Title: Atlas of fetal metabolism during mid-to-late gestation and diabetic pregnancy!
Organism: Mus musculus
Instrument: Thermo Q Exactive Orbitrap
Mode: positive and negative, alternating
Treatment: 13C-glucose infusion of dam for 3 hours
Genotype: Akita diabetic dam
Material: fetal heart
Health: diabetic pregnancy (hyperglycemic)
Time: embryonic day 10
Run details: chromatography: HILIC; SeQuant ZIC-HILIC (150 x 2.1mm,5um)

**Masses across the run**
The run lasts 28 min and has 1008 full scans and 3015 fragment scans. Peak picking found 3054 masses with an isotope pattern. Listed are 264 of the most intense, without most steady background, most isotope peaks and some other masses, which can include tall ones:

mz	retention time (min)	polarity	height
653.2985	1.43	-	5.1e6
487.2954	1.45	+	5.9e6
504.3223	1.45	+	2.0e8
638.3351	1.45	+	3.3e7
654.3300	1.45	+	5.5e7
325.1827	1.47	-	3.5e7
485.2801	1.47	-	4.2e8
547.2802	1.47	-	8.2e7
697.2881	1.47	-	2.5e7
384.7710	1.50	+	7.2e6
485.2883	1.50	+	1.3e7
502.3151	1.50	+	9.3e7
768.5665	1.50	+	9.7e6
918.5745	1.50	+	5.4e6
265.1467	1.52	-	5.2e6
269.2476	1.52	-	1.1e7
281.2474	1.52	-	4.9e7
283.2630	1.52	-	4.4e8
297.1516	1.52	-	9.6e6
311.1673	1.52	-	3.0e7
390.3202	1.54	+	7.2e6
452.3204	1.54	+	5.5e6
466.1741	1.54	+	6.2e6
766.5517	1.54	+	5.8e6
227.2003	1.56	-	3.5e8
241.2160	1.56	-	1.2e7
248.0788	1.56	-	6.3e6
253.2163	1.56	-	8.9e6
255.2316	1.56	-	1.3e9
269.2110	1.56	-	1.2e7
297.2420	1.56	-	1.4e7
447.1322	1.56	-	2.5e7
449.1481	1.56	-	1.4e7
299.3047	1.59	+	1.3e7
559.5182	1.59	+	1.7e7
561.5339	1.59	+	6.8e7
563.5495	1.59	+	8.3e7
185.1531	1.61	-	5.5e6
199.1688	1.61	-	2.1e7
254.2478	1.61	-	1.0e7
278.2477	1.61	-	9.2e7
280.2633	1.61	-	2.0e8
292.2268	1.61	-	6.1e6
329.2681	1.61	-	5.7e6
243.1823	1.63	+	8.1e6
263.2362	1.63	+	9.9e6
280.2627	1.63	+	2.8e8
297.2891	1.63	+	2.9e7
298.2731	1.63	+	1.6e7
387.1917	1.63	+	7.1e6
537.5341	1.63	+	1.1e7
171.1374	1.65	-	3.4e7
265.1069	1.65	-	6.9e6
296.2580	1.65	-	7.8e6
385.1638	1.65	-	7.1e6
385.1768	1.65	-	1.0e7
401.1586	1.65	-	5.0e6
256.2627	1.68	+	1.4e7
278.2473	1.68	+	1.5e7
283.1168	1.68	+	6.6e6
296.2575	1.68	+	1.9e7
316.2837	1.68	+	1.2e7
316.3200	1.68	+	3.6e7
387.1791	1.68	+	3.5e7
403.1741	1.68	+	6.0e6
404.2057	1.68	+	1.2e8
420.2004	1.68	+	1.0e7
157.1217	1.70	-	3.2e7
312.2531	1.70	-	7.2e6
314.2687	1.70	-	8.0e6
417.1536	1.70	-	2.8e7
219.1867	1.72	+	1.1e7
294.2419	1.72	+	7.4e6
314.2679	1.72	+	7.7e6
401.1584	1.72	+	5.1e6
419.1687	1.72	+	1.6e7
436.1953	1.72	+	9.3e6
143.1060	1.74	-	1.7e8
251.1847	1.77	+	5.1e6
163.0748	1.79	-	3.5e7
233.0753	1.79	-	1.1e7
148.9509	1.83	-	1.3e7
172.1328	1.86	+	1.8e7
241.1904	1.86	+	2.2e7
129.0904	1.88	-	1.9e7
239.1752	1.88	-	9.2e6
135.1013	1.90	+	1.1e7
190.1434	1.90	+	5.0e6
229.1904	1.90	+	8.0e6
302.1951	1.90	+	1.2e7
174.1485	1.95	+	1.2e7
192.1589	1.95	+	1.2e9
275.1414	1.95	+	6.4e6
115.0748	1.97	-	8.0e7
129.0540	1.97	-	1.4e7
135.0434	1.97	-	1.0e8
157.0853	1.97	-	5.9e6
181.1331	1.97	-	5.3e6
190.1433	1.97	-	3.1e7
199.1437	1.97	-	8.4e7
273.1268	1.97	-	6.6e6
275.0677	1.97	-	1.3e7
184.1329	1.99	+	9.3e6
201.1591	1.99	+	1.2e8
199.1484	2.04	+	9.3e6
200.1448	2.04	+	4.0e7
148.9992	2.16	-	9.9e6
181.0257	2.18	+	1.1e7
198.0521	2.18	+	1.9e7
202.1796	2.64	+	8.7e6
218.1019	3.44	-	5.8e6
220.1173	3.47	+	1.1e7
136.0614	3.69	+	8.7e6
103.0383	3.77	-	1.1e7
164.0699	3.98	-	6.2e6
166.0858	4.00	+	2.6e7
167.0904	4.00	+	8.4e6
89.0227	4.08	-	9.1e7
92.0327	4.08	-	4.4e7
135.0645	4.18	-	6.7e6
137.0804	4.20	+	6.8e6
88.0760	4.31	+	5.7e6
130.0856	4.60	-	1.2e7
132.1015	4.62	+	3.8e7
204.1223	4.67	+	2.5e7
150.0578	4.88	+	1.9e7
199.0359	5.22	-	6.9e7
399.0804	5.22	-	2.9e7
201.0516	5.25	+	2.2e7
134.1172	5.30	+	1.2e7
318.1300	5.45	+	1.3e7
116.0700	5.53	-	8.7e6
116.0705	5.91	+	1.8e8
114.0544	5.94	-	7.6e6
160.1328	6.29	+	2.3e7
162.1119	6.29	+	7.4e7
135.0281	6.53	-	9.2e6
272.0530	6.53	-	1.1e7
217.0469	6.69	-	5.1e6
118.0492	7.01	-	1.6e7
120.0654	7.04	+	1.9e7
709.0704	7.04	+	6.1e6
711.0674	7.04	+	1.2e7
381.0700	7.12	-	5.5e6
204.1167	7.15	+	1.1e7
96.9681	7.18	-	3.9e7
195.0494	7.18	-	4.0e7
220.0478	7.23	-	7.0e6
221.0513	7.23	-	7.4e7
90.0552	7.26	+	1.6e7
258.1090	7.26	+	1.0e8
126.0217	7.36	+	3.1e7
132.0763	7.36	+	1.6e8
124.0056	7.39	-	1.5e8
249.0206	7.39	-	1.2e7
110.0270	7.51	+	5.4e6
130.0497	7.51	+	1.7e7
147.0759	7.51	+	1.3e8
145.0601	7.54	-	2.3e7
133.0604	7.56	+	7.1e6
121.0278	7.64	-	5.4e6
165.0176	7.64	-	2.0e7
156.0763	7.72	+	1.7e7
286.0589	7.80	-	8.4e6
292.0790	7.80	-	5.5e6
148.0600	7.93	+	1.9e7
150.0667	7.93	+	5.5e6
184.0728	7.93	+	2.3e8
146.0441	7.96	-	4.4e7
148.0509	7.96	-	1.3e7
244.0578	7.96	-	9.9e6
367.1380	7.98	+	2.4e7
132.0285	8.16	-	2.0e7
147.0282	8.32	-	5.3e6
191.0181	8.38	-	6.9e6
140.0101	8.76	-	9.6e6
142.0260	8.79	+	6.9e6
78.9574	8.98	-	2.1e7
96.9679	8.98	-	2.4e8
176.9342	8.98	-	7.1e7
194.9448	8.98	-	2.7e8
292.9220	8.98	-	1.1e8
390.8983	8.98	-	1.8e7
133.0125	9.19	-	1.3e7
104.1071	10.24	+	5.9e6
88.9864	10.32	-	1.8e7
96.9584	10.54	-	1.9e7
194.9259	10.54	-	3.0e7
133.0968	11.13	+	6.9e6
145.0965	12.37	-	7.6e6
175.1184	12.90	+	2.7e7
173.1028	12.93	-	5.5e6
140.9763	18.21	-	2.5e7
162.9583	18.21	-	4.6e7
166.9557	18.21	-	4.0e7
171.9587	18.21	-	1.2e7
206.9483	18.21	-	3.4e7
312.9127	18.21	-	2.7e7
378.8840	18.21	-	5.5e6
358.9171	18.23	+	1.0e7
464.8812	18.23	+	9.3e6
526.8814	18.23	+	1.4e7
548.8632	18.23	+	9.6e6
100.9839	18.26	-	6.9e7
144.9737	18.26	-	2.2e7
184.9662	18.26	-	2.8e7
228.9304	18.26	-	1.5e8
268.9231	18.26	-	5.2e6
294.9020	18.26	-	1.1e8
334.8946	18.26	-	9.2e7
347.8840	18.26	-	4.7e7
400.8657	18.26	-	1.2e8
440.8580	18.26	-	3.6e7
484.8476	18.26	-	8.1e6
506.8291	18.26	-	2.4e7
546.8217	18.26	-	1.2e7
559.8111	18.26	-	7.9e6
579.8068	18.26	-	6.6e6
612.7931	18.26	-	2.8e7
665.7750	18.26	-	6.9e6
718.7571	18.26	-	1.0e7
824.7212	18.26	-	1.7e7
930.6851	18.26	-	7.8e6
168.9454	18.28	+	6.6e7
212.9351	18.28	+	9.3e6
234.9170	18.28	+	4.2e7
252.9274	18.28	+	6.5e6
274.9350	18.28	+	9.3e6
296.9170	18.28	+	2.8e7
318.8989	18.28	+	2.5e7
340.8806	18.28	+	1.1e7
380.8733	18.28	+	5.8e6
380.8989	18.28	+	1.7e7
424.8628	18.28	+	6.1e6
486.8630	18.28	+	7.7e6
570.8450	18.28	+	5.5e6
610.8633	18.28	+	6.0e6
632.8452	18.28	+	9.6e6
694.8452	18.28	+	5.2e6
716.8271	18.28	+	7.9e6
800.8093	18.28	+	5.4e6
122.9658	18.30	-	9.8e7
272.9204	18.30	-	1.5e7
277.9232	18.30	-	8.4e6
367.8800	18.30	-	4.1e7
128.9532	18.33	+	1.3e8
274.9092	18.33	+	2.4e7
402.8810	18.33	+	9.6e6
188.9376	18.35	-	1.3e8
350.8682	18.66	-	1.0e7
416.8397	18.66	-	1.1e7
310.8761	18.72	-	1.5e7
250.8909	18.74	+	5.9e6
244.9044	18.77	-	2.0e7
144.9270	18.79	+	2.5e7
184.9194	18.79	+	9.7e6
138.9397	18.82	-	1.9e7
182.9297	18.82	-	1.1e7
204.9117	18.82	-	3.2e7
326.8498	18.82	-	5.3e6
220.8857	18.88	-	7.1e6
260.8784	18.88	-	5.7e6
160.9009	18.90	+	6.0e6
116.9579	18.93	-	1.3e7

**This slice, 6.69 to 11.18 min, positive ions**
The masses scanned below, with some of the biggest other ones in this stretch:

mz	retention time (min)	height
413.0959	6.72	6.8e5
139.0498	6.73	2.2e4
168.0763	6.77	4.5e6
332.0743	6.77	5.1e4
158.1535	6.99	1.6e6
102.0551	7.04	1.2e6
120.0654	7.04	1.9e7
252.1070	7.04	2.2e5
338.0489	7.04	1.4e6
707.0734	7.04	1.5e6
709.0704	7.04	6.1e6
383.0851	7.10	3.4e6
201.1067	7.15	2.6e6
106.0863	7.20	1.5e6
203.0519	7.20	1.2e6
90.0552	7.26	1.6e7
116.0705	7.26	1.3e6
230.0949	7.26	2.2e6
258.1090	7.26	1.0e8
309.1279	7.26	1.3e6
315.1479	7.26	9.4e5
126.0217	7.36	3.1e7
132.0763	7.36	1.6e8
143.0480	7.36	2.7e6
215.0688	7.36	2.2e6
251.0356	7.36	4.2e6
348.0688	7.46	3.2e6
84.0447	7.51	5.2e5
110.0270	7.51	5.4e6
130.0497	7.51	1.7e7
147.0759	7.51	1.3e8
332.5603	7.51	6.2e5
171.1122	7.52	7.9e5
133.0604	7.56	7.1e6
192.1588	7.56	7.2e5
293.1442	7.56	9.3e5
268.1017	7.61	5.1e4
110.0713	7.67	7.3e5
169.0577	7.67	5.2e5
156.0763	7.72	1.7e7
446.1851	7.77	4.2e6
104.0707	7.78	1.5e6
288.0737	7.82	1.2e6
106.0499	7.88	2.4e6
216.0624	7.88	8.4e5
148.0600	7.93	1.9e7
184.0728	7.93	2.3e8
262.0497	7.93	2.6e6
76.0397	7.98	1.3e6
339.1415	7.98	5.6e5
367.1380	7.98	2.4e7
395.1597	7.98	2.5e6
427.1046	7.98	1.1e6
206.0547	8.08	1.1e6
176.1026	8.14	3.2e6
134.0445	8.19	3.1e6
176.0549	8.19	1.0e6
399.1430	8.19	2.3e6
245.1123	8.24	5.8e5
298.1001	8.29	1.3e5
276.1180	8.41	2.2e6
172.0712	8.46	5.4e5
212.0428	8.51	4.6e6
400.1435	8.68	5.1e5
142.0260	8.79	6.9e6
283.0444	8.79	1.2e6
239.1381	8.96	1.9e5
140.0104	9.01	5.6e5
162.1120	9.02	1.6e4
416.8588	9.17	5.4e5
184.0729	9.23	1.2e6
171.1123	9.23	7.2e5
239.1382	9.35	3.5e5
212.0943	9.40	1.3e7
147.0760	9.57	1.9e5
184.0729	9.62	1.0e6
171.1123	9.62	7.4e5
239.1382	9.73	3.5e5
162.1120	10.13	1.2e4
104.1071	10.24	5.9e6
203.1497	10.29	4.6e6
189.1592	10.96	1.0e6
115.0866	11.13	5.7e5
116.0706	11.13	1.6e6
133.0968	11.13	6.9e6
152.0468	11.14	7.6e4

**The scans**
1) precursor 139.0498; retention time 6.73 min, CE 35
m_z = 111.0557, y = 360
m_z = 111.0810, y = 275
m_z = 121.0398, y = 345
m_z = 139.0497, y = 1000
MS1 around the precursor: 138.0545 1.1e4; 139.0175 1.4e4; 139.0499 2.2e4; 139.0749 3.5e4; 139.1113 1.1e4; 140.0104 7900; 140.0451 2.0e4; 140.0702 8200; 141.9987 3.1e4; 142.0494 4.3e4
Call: Neutral losses: H2O to 121.0398, CO to 111.0557. Ion C6H7N2O2+, likely [M+H]+ of C6H6N2O2; structure open. The spectrum may be mixed.
Chance of each structure for C6H6N2O2 [M+H]+: 2-aminonicotinic acid, Nc1ncccc1C(=O)O, p=0.31; 3-Aminopicolinic acid, Nc1cccnc1C(=O)O, p=0.04; N-(6-oxo-1H-pyridin-3-yl)formamide, O=CNc1ccc(=O)[nH]c1, p=0.04; none of these, p=0.61

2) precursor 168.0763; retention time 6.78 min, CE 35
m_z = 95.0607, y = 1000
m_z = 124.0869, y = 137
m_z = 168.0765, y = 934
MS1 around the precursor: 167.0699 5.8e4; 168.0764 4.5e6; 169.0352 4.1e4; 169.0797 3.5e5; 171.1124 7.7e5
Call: Neutral losses: CO2 to 124.0869. [M+H]+ of C7H9N3O2, probably Spinacine, O=C(O)C1Cc2[nH]cnc2CN1. Likely class: Carboxylic acids and derivatives.
Chance of each structure for C7H9N3O2 [M+H]+: Spinacine, O=C(O)C1Cc2[nH]cnc2CN1, p=0.86; none of these, p=0.14

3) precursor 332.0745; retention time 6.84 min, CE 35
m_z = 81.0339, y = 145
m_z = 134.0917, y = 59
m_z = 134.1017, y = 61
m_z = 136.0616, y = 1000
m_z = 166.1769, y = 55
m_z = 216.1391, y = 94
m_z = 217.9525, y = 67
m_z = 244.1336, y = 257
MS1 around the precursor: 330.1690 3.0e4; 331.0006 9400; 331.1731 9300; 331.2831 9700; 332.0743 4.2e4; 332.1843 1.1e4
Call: Tentatively Deoxyadenosine monophosphate, Nc1ncnc2c1ncn2C1CC(O)C(COP(=O)(O)O)O1 (C10H14N5O6P, [M+H]+).
Chance of each structure for C10H14N5O6P [M+H]+: Deoxyadenosine monophosphate, Nc1ncnc2c1ncn2C1CC(O)C(COP(=O)(O)O)O1, p=0.66; Nc1ncc2ncn(C3CC(O)C(COP(=O)(O)O)O3)c2n1, p=0.03; none of these, p=0.31

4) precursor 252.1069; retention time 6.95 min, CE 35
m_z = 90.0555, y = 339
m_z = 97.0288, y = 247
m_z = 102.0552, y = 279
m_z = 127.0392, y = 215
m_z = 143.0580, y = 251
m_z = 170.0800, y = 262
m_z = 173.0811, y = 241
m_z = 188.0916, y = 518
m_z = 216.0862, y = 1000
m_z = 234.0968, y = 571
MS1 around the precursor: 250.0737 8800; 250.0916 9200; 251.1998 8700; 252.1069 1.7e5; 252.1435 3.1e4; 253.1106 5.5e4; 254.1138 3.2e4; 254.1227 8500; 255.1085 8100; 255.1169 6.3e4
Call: Neutral losses: H2O to 234.0968, 2 H2O to 216.0862, CH2O2 + H2O to 188.0916, C6H10O5 to 90.0555. By mass alone: 102.0552 C4H8NO2+, 97.0288 C5H5O2+, 90.0555 C3H8NO2+.

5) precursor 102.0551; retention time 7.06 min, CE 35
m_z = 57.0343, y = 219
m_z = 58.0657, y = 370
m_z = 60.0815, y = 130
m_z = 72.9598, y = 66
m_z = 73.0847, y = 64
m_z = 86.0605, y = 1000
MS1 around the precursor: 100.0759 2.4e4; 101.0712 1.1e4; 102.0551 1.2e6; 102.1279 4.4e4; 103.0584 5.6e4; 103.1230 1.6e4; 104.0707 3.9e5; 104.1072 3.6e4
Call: Neutral losses: CO2 to 58.0657, CH3NO to 57.0343. Composition C4H8NO2+; not identified further.

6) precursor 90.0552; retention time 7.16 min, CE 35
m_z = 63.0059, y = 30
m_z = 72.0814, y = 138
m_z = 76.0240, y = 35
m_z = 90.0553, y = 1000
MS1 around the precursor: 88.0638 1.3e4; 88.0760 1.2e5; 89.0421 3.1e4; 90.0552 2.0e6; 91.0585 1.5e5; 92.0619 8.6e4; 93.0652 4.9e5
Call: Composition C3H8NO2+; not identified further. A better scan would help confirm this.

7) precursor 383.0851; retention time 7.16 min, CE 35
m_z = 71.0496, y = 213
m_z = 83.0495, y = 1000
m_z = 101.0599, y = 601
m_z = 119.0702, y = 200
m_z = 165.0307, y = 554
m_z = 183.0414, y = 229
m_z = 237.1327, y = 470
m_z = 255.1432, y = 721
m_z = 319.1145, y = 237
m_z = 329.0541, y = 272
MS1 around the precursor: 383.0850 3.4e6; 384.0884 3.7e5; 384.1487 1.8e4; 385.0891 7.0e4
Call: Neutral losses: 3 H2O to 329.0541. Ion C10H25O11P2+, likely [M+H]+ of C10H24O11P2; structure open.

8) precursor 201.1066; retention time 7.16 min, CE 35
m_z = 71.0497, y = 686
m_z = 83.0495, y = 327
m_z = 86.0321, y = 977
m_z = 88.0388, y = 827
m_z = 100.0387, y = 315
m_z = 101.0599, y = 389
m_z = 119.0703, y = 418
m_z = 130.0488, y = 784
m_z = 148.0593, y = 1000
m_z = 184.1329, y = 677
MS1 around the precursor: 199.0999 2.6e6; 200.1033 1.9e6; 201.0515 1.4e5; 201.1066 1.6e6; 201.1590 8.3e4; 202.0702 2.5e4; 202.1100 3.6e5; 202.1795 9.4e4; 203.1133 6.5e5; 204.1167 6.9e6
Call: By mass alone: 83.0495 C5H7O+, 71.0497 C4H7O+.

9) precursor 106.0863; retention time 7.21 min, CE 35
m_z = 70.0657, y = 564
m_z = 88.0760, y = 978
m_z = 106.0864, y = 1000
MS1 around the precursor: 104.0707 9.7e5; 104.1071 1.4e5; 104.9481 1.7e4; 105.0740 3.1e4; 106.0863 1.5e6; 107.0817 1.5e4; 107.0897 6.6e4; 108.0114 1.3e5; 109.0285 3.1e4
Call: C4H11NO2, seen as [M+H]+; assigned to Diethanolamine, OCCNCCO. Likely class: Organonitrogen compounds.
Chance of each structure for C4H11NO2 [M+H]+: Diethanolamine, OCCNCCO, p=0.92; none of these, p=0.08

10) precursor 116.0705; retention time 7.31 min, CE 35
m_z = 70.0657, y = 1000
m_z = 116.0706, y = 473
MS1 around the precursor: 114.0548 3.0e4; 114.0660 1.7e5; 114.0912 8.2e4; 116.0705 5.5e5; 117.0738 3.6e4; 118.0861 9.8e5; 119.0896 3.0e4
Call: Neutral losses: CH2O2 to 70.0657. Ion C5H10NO2+, likely [M+H]+ of C5H9NO2; structure open. Likely class: Carboxylic acids and derivatives. A better scan would help confirm this.
Chance of each structure for C5H9NO2 [M+H]+: Proline, O=C(O)C1CCCN1, p=0.29; none of these, p=0.71

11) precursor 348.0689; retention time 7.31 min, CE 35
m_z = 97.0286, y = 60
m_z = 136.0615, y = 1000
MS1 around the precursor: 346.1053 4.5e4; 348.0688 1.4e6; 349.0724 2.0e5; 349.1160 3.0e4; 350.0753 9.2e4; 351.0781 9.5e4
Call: Ion C10H15N5O7P+, likely [M+H]+ of C10H14N5O7P; structure open.
Chance of each structure for C10H14N5O7P [M+H]+: adenosine 5'-monophosphate, Nc1ncnc2c1ncn2C1OC(COP(=O)(O)O)C(O)C1O, p=0.44; 2'-Adenylic acid, Nc1ncnc2c1ncn2C1OC(CO)C(O)C1OP(=O)(O)O, p=0.09; Alpha-adenosine monophosphate, Nc1ncnc2ncn(C3OC(COP(=O)(O)O)C(O)C3O)c12, p=0.04; none of these, p=0.43

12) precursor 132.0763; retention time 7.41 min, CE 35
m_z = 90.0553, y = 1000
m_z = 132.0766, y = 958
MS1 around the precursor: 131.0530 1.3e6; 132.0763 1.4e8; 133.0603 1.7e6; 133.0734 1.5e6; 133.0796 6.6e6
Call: [M+H]+ of C4H9N3O2, probably Creatine, CN(CC(=O)O)C(=N)N. Likely class: Carboxylic acids and derivatives.
Chance of each structure for C4H9N3O2 [M+H]+: Creatine, CN(CC(=O)O)C(=N)N, p=0.85; none of these, p=0.15

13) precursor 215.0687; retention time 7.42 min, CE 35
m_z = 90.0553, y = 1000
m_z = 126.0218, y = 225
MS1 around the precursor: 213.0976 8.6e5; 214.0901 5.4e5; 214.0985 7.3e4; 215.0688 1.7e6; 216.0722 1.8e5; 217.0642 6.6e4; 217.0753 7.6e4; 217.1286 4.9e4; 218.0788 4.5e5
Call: By mass alone: 90.0553 C3H8NO2+. Candidate ion formulas, none certain: C5H15N2O5S+ 0.23.

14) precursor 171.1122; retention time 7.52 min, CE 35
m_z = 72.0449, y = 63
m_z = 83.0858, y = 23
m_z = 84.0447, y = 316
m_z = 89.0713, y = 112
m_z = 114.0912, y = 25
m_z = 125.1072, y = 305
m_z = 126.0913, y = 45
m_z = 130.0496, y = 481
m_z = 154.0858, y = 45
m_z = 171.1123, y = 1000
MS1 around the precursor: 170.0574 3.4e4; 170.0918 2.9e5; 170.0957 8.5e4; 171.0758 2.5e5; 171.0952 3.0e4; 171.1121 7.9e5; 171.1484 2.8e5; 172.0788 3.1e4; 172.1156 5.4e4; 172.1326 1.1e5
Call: Neutral losses: CH2O2 to 125.1072. Ion C8H15N2O2+, likely [M+H]+ of C8H14N2O2; structure open. Likely class: Carboxylic acids and derivatives.
Chance of each structure for C8H14N2O2 [M+H]+: 2-(2-cyanoethylamino)-3-methylbutanoic acid, CC(C)C(NCCC#N)C(=O)O, p=0.07; CC1=NCCCCC(C(=O)O)N1, p=0.06; none of these, p=0.87

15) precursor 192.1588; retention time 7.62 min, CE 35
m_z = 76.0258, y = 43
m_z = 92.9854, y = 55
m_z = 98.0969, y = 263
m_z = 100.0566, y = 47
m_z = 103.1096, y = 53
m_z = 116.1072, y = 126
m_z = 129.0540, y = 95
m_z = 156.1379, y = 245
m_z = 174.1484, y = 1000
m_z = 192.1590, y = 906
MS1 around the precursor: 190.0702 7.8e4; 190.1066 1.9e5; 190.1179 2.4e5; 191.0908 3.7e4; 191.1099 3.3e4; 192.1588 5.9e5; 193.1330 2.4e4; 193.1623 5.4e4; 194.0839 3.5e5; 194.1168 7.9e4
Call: Neutral losses: H2O to 174.1484, 2 H2O to 156.1379. [M+H]+ of C9H21NO3, probably Triisopropanolamine, CC(O)CN(CC(C)O)CC(C)O. Likely class: Organonitrogen compounds.
Chance of each structure for C9H21NO3 [M+H]+: Triisopropanolamine, CC(O)CN(CC(C)O)CC(C)O, p=0.85; none of these, p=0.15

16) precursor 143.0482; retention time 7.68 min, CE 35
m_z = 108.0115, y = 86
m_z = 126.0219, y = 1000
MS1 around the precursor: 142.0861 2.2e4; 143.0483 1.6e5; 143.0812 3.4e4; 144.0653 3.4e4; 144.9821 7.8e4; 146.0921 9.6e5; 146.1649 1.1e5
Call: Neutral losses: NH3 to 126.0219. [M+NH4]+ of C2H7NO3S, probably Taurine, NCCS(=O)(=O)O.
Chance of each structure for C2H7NO3S [M+NH4]+: Taurine, NCCS(=O)(=O)O, p=0.77; none of these, p=0.23

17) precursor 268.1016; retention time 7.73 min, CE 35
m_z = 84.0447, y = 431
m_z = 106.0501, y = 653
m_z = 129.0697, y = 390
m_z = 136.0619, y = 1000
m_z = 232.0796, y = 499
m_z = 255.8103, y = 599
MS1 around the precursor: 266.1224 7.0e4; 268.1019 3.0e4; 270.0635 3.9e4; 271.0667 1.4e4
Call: Neutral losses: C6H10O5 to 106.0501. Tentative composition C9H18NO8+.

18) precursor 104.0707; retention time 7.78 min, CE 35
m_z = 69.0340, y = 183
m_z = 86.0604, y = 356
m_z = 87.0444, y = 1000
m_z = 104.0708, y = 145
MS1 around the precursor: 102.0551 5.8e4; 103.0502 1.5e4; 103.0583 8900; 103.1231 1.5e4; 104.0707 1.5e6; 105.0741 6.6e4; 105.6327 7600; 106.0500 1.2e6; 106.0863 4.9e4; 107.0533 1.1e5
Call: Neutral losses: NH3 to 87.0444, H2O to 86.0604, H2O + NH3 to 69.0340. [M+H]+ of C4H9NO2, probably gamma-Aminobutyric acid, NCCCC(=O)O.
Chance of each structure for C4H9NO2 [M+H]+: gamma-Aminobutyric acid, NCCCC(=O)O, p=0.75; none of these, p=0.25

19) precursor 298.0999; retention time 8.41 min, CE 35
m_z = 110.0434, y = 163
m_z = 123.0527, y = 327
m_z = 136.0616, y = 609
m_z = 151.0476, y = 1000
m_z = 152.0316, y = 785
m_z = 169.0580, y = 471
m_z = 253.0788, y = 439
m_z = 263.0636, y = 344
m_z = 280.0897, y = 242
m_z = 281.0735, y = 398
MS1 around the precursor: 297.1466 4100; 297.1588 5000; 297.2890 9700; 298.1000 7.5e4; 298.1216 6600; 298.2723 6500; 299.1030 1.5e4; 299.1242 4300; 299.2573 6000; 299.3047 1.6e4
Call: [M+Na]+ of C10H17N3O6: gamma-Glutamylglutamine, NC(=O)CCC(NC(=O)CCC(N)C(=O)O)C(=O)O, or an isomer much like it. Likely class: Carboxylic acids and derivatives.
Chance of each structure for C10H17N3O6 [M+Na]+: gamma-Glutamylglutamine, NC(=O)CCC(NC(=O)CCC(N)C(=O)O)C(=O)O, p=0.47; GEQ dipeptide, NC(CCC(=O)NC(=O)CCC(N)C(=O)O)C(=O)O, p=0.08; none of these, p=0.45

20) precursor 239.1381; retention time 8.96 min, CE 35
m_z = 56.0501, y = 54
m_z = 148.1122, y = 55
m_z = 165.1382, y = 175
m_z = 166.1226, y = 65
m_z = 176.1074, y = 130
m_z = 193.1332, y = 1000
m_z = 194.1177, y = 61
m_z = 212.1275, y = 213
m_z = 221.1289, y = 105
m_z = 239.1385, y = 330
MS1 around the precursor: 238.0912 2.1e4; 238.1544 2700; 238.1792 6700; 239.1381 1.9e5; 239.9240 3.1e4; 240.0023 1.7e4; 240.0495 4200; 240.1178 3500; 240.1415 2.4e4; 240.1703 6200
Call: Composition C12H19N2O3+; not identified further. Likely class: Carboxylic acids and derivatives.
Chance of each structure for C12H18N2O3 [M+H]+: O=C(O)C1C2CNCC(C2)C2CCCC(=O)N21, p=0.04; 2-amino-6-(2-formyl-5-methylpyrrol-1-yl)hexanoic acid, Cc1ccc(C=O)n1CCCCC(N)C(=O)O (in silico), p=0.04; O=C(O)C1CC2(CN1)CC1(CCCC1)NC2=O, p=0.03; none of these, p=0.89

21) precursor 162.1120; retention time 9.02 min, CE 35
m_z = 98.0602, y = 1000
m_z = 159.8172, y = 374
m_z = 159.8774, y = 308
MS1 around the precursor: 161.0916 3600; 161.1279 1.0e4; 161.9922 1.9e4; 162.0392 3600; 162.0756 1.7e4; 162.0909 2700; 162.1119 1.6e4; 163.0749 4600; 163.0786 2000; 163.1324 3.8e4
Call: Composition C7H16NO3+; not identified further.

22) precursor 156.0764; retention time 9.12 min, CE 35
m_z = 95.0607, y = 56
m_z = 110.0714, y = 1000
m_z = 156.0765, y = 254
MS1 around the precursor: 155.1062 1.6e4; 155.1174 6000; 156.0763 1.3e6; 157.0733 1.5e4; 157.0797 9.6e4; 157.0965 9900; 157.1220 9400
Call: C6H9N3O2, seen as [M+H]+; assigned to histidine, NC(Cc1c[nH]cn1)C(=O)O. Likely class: Carboxylic acids and derivatives.
Chance of each structure for C6H9N3O2 [M+H]+: histidine, NC(Cc1c[nH]cn1)C(=O)O, p=0.91; none of these, p=0.09

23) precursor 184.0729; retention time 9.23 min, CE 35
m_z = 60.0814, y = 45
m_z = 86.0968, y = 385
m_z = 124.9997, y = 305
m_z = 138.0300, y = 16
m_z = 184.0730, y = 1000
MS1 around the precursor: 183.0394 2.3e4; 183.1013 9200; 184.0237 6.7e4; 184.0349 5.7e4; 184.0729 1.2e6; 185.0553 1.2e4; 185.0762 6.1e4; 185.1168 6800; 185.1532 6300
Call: Composition C5H15NO4P+; not identified further.

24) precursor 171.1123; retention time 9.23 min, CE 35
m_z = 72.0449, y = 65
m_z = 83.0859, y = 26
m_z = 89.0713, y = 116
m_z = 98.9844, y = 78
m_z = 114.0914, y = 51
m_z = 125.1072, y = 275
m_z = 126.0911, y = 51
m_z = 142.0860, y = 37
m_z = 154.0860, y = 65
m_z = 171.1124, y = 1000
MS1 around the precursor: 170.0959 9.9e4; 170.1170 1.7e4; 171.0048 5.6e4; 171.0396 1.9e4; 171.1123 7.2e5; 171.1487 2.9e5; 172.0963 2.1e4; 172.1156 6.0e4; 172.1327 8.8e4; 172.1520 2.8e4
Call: Composition C8H15N2O2+; not identified further.

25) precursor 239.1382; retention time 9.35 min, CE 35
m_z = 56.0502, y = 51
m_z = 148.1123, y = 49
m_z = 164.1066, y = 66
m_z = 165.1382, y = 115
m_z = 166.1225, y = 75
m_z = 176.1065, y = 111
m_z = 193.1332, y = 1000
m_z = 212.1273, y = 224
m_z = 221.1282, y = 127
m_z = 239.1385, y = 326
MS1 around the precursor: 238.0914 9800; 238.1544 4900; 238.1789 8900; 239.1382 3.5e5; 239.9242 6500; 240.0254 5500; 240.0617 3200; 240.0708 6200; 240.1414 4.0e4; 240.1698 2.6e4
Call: Composition C12H19N2O3+; not identified further.
Chance of each structure for C12H18N2O3 [M+H]+: O=C(O)C1C2CNCC(C2)C2CCCC(=O)N21, p=0.04; 2-amino-6-(2-formyl-5-methylpyrrol-1-yl)hexanoic acid, Cc1ccc(C=O)n1CCCCC(N)C(=O)O (in silico), p=0.04; O=C(O)C1CC2(CN1)CC1(CCCC1)NC2=O, p=0.03; none of these, p=0.89

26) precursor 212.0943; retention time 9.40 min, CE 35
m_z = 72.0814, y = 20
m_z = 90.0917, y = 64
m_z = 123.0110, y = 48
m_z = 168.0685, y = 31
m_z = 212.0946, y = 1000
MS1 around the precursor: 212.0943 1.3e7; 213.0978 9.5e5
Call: Composition C7H18NO4S+; not identified further. Likely class: Organic sulfonic acids and derivatives.

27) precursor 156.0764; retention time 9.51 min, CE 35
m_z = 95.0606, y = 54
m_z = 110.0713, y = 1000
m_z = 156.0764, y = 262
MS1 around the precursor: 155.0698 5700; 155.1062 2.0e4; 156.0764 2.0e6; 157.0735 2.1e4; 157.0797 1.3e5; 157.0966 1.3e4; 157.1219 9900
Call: C6H9N3O2, seen as [M+H]+; assigned to histidine, NC(Cc1c[nH]cn1)C(=O)O. Likely class: Carboxylic acids and derivatives.
Chance of each structure for C6H9N3O2 [M+H]+: histidine, NC(Cc1c[nH]cn1)C(=O)O, p=0.91; none of these, p=0.09

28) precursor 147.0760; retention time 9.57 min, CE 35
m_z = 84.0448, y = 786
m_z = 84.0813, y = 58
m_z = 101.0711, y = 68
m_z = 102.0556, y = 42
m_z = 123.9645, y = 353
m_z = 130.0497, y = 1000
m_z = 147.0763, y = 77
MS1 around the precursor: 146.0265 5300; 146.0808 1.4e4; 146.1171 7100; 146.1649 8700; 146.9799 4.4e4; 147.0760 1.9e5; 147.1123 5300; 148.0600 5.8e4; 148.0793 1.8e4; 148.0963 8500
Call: Neutral formula C5H10N2O3 ([M+H]+); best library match Glutamine, SMILES NC(=O)CCC(N)C(=O)O.

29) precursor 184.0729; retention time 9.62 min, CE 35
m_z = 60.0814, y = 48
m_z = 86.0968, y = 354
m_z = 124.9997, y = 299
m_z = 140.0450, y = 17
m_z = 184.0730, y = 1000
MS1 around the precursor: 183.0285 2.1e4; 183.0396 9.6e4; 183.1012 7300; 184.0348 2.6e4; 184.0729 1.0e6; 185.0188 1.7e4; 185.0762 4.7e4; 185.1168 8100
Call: Composition C5H15NO4P+; not identified further.

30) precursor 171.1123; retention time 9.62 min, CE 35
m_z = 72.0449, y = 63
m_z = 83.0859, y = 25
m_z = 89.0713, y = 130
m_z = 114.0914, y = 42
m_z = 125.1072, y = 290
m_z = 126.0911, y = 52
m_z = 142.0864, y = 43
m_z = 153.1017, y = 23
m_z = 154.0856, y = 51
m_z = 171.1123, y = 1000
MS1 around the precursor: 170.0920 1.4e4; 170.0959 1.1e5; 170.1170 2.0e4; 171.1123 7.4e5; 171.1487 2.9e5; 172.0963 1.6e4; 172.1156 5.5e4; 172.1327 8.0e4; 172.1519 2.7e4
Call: Composition C8H15N2O2+; not identified further.
Chance of each structure for C8H14N2O2 [M+H]+: 1,5-diazecane-2,6-dione, O=C1CCCCNC(=O)CCN1, p=0.10; none of these, p=0.90

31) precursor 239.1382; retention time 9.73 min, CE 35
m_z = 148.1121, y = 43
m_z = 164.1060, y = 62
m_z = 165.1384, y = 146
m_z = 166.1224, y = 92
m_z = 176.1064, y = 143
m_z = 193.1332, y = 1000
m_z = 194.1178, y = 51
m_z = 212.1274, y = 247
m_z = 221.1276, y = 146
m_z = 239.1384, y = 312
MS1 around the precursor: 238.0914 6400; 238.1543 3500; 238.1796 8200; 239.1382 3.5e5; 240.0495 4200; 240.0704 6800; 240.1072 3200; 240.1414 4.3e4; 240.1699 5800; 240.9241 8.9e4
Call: Composition C12H19N2O3+; not identified further. Likely class: Carboxylic acids and derivatives.
Chance of each structure for C12H18N2O3 [M+H]+: O=C(O)C1C2CNCC(C2)C2CCCC(=O)N21, p=0.04; 2-amino-6-(2-formyl-5-methylpyrrol-1-yl)hexanoic acid, Cc1ccc(C=O)n1CCCCC(N)C(=O)O (in silico), p=0.04; O=C(O)C1CC2(CN1)CC1(CCCC1)NC2=O, p=0.03; none of these, p=0.89

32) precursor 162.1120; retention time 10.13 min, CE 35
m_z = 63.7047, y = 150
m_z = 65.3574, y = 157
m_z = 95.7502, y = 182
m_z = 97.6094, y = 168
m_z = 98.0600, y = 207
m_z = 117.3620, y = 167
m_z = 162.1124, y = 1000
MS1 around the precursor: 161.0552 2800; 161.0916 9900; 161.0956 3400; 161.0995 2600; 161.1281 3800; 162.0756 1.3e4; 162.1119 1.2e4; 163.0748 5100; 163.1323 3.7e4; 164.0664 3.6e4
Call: Composition C7H16NO3+; not identified further. A better scan would help confirm this. The spectrum may be mixed.

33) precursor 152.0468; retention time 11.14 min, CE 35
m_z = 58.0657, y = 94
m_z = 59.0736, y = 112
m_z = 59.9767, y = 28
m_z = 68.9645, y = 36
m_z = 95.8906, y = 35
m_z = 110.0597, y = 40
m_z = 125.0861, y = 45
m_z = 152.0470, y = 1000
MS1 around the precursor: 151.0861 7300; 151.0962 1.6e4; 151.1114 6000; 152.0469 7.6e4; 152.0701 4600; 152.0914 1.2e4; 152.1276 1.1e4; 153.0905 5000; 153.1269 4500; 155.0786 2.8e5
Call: Tentative composition C6H11KNO+. This ion alone may not settle the call.

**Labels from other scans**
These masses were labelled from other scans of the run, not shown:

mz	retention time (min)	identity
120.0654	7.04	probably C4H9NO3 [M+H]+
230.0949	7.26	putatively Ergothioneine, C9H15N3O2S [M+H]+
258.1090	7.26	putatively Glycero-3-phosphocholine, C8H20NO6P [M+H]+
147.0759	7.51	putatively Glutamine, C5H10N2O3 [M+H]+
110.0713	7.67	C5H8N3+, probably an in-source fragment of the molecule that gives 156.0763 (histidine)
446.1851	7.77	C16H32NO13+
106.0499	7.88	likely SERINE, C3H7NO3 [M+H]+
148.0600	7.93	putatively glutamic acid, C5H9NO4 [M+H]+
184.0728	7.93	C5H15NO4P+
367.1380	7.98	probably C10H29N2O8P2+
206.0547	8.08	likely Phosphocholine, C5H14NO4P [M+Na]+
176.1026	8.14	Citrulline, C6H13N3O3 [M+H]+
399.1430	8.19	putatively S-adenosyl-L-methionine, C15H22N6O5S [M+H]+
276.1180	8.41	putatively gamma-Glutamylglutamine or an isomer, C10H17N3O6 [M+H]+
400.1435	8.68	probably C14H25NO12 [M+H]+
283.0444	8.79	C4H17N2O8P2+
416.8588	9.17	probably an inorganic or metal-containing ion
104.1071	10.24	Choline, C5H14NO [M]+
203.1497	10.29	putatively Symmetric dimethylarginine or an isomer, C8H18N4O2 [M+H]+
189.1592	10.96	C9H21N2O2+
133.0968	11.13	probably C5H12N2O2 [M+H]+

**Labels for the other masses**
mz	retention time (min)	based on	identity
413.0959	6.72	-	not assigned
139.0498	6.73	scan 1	probably C6H6N2O2 [M+H]+ (the spectrum may be mixed)
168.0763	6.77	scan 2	likely Spinacine, C7H9N3O2 [M+H]+
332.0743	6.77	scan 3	tentatively Deoxyadenosine monophosphate, C10H14N5O6P [M+H]+
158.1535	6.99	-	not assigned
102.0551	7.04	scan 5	probably C4H8NO2+
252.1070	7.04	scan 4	not assigned
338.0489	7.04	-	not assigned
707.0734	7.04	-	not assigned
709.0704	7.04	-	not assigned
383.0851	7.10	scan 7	probably C10H24O11P2 [M+H]+
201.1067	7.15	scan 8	not assigned
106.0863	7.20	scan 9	Diethanolamine, C4H11NO2 [M+H]+, usually a lab contaminant
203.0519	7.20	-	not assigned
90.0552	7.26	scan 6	probably C3H8NO2+
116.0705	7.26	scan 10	probably C5H9NO2 [M+H]+
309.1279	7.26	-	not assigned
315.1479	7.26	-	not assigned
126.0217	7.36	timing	probably [M+H]+ of the molecule that gives 143.0480 (likely Taurine)
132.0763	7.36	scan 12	likely Creatine, C4H9N3O2 [M+H]+
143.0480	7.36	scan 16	likely Taurine, C2H7NO3S [M+NH4]+
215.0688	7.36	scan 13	not assigned
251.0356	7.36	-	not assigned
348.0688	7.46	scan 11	probably C10H14N5O7P [M+H]+
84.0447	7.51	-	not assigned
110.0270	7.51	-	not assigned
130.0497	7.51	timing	probably [M+H-NH3]+ of the molecule that gives 147.0759 (putatively Glutamine)
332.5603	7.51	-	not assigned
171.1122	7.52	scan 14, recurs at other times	probably C8H14N2O2 [M+H]+ (perhaps background, or a peak's tail)
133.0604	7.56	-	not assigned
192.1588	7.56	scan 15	likely Triisopropanolamine, C9H21NO3 [M+H]+, usually a lab contaminant
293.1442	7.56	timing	probably [2M+H]+ of the molecule that gives 147.0759 (putatively Glutamine)
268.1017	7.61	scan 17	tentatively C9H18NO8+
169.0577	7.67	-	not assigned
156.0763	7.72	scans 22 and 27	histidine, C6H9N3O2 [M+H]+
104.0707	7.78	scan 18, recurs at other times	likely gamma-Aminobutyric acid, C4H9NO2 [M+H]+ (perhaps background, or a peak's tail)
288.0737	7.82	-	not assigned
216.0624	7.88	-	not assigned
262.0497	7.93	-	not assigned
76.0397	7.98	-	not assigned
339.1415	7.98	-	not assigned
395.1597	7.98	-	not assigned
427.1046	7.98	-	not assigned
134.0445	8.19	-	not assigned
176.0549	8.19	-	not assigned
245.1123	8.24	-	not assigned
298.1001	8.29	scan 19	gamma-Glutamylglutamine or an isomer, C10H17N3O6 [M+Na]+
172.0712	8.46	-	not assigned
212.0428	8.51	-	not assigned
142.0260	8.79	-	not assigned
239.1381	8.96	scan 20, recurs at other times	C12H19N2O3+ (perhaps background, or a peak's tail)
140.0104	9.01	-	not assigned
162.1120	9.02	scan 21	C7H16NO3+
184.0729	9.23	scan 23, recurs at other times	C5H15NO4P+ (perhaps background, or a peak's tail)
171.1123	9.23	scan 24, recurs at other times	C8H15N2O2+ (perhaps background, or a peak's tail)
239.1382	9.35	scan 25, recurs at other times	C12H19N2O3+ (perhaps background, or a peak's tail)
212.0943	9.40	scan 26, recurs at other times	C7H18NO4S+ (perhaps background, or a peak's tail)
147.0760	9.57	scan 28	putatively Glutamine, C5H10N2O3 [M+H]+
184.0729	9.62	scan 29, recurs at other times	C5H15NO4P+ (perhaps background, or a peak's tail)
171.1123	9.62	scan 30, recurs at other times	C8H15N2O2+ (perhaps background, or a peak's tail)
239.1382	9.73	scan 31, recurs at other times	C12H19N2O3+ (perhaps background, or a peak's tail)
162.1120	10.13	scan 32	probably C7H16NO3+ (the spectrum may be mixed)
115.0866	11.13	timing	probably [M+H-H2O]+ of the molecule that gives 133.0968 (C5H12N2O2)
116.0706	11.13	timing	probably [M+H-NH3]+ of the molecule that gives 133.0968 (C5H12N2O2)
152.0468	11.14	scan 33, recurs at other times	tentatively C6H11KNO+ (perhaps background, or a peak's tail)

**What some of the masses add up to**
- At 7.36 min, 2 masses probably come from one molecule, likely Taurine (C2H7NO3S): 143.0480 [M+NH4]+ and 126.0217 [M+H]+.
- At 7.51 min, 3 masses probably come from one molecule, putatively Glutamine (C5H10N2O3): 147.0759 [M+H]+, 293.1442 [2M+H]+ and 130.0497 [M+H-NH3]+.
- At 7.72 min, 2 masses probably come from one molecule, histidine (C6H9N3O2): 156.0763 [M+H]+ and 110.0713 fragment.
- At 11.13 min, 3 masses probably come from one molecule, C5H12N2O2: 133.0968 [M+H]+, 115.0866 [M+H-H2O]+ and 116.0706 [M+H-NH3]+.